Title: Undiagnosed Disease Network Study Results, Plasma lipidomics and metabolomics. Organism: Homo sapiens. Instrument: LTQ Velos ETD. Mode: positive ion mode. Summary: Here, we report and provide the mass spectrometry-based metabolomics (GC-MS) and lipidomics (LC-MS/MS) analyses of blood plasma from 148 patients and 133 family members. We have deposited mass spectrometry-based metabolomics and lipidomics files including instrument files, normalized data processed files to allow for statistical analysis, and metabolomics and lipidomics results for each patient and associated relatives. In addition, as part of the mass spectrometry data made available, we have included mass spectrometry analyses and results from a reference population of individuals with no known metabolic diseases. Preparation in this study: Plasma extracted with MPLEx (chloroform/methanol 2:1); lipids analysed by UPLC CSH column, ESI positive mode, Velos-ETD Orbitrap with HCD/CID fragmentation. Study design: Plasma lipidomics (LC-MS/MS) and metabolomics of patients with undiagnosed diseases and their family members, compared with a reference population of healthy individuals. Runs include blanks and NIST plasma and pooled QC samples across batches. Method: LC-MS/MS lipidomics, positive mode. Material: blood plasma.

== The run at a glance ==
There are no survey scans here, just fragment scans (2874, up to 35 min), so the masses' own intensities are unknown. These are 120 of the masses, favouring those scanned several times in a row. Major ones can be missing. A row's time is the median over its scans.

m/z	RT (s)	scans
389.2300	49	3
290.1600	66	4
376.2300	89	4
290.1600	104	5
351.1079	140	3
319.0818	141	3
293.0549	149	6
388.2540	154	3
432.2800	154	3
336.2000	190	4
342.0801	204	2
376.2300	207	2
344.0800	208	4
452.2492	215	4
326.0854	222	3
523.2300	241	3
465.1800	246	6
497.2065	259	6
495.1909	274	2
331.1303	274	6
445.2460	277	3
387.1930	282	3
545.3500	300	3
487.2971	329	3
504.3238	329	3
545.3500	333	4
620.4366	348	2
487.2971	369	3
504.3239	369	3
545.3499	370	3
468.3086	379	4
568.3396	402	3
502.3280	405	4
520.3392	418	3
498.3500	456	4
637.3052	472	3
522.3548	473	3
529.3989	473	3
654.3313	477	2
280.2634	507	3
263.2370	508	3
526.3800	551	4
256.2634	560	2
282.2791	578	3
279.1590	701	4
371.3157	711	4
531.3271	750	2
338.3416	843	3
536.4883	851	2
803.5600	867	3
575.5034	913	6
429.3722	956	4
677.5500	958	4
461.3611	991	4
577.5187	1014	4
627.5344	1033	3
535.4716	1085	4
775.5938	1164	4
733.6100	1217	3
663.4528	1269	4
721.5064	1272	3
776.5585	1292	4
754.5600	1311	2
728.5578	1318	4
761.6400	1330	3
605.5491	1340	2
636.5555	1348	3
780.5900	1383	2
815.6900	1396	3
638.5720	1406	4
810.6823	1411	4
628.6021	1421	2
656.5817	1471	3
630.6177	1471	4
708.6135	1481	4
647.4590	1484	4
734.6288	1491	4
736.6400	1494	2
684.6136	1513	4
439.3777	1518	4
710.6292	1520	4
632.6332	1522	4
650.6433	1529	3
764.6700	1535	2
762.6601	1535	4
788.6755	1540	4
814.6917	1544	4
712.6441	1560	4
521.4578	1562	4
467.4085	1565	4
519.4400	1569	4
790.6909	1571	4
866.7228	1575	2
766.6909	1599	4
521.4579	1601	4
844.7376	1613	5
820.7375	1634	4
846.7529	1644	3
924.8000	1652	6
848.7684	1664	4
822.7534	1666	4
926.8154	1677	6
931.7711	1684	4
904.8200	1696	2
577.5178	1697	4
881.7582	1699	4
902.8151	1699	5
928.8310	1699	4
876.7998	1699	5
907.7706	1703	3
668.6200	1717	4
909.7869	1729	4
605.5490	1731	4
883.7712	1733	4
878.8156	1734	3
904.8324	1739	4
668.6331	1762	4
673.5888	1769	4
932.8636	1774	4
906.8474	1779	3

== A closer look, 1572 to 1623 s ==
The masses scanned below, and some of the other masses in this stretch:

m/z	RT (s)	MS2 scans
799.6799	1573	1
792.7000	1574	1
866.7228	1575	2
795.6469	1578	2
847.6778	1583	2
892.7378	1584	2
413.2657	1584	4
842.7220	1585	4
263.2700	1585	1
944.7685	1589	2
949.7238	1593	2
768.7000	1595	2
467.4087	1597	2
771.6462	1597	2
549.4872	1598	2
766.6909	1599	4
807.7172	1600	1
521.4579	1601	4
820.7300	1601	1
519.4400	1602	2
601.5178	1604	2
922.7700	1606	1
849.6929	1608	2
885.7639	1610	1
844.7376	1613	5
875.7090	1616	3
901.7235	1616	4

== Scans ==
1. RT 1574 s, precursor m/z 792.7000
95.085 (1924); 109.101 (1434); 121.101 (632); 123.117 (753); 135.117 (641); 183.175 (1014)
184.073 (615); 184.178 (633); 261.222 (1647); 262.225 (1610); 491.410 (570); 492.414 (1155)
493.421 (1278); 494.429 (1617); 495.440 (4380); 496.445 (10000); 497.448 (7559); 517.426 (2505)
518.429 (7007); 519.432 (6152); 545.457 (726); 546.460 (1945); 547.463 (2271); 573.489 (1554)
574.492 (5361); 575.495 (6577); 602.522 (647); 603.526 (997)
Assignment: Low-mass fragments fit 135.117 C10H15+, 123.117 C9H15+, 121.101 C9H13+, 109.101 C8H13+, 95.085 C7H11+.

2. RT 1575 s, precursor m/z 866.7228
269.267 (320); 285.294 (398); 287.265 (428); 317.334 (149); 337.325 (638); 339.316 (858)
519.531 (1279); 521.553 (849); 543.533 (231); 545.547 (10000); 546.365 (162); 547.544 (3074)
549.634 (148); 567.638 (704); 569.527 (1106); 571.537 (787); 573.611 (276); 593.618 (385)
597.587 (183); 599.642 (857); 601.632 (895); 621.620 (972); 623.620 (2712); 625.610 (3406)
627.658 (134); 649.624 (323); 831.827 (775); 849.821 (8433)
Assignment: Ion formula probably C55H96NO6+. A better scan would help confirm this.

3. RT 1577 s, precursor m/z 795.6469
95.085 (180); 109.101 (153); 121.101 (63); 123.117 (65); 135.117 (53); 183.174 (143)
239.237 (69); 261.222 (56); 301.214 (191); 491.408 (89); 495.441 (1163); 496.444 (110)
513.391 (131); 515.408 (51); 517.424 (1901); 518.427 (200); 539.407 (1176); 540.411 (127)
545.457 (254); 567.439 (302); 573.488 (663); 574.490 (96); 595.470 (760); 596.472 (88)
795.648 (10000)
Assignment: C49H88NaO6+; most likely C49H88O6 as [M+Na]+. No structure assigned.
Assigned peaks: 795.648: C49H88NaO6+ precursor | 595.470: C37H64NaO4+ | 573.488: C37H65O4+ | 567.439: C35H60NaO4+ | 545.457: C35H61O4+ | 539.407: C33H56NaO4+ | 513.391: C31H54NaO4+ | 495.441: C31H59O4+ | 301.214: C18H30NaO2+ | 183.174: C12H23O+ | 109.101: C8H13+ | 95.085: C7H11+

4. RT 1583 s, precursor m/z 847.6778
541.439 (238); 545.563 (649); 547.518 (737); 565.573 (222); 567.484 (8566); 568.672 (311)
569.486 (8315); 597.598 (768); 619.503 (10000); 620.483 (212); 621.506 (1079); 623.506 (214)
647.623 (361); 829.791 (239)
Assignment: The ion is C53H92NaO6+. A better scan would help confirm this.

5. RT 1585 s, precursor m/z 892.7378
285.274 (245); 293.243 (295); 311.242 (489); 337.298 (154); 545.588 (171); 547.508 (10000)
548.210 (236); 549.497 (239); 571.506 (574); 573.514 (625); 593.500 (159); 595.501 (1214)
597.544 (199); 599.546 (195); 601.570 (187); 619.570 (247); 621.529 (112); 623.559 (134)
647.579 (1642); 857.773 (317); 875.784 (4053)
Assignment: C57H98NO6+; most likely C57H94O6 as [M+NH4]+. No structure assigned.
Assigned peaks: 547.508: C36H67O3+

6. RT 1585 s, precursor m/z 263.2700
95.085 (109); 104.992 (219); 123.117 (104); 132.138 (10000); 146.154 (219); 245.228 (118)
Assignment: Ion formula probably C14H35N2O2+.
Assigned peaks: 132.138: C7H18NO+

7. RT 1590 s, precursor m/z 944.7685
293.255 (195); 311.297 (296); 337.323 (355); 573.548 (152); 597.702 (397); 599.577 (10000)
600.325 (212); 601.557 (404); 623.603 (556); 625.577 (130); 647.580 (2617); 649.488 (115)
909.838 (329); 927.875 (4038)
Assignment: C61H102NO6+; most likely C61H98O6 as [M+NH4]+. No structure assigned. A better scan would help confirm this.
Assigned peaks: 601.557: C40H73O3+ | 599.577: C41H75O2+

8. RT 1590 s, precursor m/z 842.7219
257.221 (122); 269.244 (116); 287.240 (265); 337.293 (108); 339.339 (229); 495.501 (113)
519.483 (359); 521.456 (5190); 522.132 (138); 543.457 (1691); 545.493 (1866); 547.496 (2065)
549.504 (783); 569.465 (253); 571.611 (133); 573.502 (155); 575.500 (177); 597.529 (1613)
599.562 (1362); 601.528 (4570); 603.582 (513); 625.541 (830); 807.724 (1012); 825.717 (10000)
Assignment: The ion is C53H96NO6+. Likely class: Glycerolipids.
Assigned peaks: 625.541: C38H73O6+ | 599.562: C37H75O5+ | 549.504: C39H65O+ | 547.496: C35H65NO3+• | 545.493: C36H65O3+ | 521.456: C33H61O4+

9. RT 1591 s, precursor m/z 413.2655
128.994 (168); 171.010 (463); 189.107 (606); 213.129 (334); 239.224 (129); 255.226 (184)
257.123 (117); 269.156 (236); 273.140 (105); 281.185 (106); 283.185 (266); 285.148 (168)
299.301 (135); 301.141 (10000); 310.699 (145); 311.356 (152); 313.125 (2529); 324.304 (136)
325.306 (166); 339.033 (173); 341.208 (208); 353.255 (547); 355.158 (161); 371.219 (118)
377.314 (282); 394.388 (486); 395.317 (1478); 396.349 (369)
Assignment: Ion formula probably C24H38NaO4+. Likely class: Benzene and substituted derivatives.
Candidates for C24H38O4 [M+Na]+, with the chance of each: 0.10 Dioctyl Phthalate, CCCCCCCCOC(=O)c1ccccc1C(=O)OCCCCCCCC | 0.06 Diisooctyl phthalate, CC(C)CCCCCOC(=O)c1ccccc1C(=O)OCCCCCC(C)C | 0.03 CCCCCCC(C)OC(=O)c1ccccc1C(=O)OC(C)CCCCCC | 0.81 none of these
Assigned peaks: 301.141: C16H22NaO4+

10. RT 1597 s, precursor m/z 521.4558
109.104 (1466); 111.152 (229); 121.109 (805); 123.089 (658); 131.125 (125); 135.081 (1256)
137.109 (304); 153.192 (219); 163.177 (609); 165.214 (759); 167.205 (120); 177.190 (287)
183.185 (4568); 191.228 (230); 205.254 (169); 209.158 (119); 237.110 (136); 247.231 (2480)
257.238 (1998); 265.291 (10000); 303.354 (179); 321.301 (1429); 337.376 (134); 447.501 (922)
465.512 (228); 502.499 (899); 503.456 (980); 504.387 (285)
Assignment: The ion is C33H61O4+. A better scan would help confirm this.

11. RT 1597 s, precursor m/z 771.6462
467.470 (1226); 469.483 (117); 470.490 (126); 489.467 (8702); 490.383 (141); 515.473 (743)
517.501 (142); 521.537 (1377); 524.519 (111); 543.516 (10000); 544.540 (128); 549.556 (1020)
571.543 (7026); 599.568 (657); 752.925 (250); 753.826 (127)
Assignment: The ion is C47H88NaO6+. A better scan would help confirm this.
Assigned peaks: 489.467: C33H61O2+

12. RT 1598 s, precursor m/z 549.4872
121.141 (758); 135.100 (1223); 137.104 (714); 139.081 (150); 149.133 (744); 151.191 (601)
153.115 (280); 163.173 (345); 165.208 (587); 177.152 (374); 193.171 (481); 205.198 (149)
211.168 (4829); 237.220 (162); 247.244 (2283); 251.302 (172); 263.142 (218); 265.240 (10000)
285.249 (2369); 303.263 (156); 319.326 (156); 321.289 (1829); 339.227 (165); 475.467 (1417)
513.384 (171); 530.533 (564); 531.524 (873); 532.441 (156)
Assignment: Ion formula probably C35H65O4+.

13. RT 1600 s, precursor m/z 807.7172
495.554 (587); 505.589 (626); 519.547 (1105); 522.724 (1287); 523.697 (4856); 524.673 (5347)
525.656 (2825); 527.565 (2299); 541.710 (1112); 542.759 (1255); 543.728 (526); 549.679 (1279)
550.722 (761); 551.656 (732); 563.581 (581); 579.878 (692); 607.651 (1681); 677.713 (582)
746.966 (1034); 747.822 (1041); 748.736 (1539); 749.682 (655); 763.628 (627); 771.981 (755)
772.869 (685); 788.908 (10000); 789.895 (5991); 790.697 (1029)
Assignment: Ion formula probably C49H95N2O6+. This ion alone may not settle the call.

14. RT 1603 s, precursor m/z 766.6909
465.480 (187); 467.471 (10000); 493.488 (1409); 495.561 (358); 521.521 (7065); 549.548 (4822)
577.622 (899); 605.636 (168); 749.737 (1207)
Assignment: Ion formula probably C47H92NO6+. A better scan would help confirm this.

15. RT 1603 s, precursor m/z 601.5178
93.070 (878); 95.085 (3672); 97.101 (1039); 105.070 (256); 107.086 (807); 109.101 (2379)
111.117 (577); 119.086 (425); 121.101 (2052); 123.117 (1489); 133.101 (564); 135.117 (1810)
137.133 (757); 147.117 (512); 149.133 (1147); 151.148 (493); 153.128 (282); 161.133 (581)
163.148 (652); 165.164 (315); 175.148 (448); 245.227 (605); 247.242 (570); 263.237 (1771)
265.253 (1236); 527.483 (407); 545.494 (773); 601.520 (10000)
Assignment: Ion formula probably C39H69O4+.
Assigned peaks: 601.520: C39H69O4+ precursor | 545.494: C36H65O3+ loss of C3H4O | 527.483: C36H63O2+ loss of C3H6O2 | 265.253: C18H33O+ | 263.237: C18H31O+ | 247.242: C18H31+ | 245.227: C18H29+ | 175.148: C13H19+ | 165.164: C12H21+ | 163.148: C12H19+ | 161.133: C12H17+ | 153.128: C10H17O+ | 151.148: C11H19+ | 149.133: C11H17+ | 147.117: C11H15+ | 137.133: C10H17+ | 135.117: C10H15+ | 133.101: C10H13+ | 123.117: C9H15+ | 121.101: C9H13+ | 119.086: C9H11+ | 111.117: C8H15+ | 109.101: C8H13+ | 107.086: C8H11+ | 105.070: C8H9+ | 97.101: C7H13+ | 95.085: C7H11+ | 93.070: C7H9+

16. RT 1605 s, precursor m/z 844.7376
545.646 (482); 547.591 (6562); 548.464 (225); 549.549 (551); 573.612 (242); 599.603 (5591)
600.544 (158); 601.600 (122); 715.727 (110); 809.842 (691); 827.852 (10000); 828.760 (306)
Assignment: Ion formula probably C53H98NO6+. A better scan would help confirm this.

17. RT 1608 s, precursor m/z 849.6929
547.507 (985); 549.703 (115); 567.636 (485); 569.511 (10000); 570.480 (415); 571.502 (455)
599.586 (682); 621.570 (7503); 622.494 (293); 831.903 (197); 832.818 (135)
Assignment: The ion is C53H94NaO6+. A better scan would help confirm this.

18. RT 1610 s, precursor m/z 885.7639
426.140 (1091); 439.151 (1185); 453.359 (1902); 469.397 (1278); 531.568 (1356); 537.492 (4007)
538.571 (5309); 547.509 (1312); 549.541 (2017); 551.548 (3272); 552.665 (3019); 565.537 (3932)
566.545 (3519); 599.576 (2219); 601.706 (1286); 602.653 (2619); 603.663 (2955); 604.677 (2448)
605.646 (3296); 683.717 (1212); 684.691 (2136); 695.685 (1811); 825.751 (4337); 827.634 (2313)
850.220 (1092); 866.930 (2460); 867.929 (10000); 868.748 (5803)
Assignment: Ion formula probably C55H101N2O6+. This ion alone may not settle the call.

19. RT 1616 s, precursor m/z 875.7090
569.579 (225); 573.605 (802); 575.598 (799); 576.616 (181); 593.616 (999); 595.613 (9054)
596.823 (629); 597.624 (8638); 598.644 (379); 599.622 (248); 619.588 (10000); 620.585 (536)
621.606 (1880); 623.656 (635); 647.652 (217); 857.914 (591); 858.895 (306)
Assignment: The ion is C55H96NaO6+. A better scan would help confirm this.

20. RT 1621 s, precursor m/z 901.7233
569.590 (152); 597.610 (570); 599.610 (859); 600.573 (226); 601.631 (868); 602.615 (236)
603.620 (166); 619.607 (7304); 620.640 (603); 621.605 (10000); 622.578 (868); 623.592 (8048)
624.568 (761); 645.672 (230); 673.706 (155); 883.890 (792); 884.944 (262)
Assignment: The ion is C57H98NaO6+. A better scan would help confirm this.

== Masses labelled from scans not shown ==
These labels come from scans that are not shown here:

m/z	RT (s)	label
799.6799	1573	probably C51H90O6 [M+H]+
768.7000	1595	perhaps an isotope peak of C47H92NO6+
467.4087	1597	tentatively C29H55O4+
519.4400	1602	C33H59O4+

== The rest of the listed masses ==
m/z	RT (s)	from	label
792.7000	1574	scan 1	unassigned
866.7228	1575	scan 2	tentatively C55H96NO6+
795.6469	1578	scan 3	probably C49H88O6 [M+Na]+
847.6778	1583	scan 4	probably C53H92NaO6+
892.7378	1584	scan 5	probably C57H94O6 [M+NH4]+
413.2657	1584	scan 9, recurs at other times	tentatively C24H38NaO4+ (perhaps background, or a peak's tail)
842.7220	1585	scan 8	C53H96NO6+
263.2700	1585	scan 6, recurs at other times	tentatively C14H35N2O2+ (perhaps background, or a peak's tail)
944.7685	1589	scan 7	probably C61H98O6 [M+NH4]+
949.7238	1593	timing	probably [M+Na]+ of the molecule that gives 944.7685 (C61H98O6)
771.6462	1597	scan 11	probably C47H88NaO6+
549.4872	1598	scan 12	tentatively C35H65O4+
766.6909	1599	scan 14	tentatively C47H92NO6+
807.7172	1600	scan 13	tentatively C49H95N2O6+
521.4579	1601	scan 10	probably C33H61O4+
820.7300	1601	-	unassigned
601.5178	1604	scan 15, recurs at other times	tentatively C39H69O4+ (perhaps background, or a peak's tail)
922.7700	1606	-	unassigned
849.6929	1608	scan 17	probably C53H94NaO6+
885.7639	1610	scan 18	tentatively C55H101N2O6+
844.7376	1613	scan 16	tentatively C53H98NO6+
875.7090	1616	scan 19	probably C55H96NaO6+
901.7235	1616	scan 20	probably C57H98NaO6+

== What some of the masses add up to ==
- At 1589 s, 2 masses probably come from one molecule, C61H98O6: 944.7685 [M+NH4]+ and 949.7238 [M+Na]+.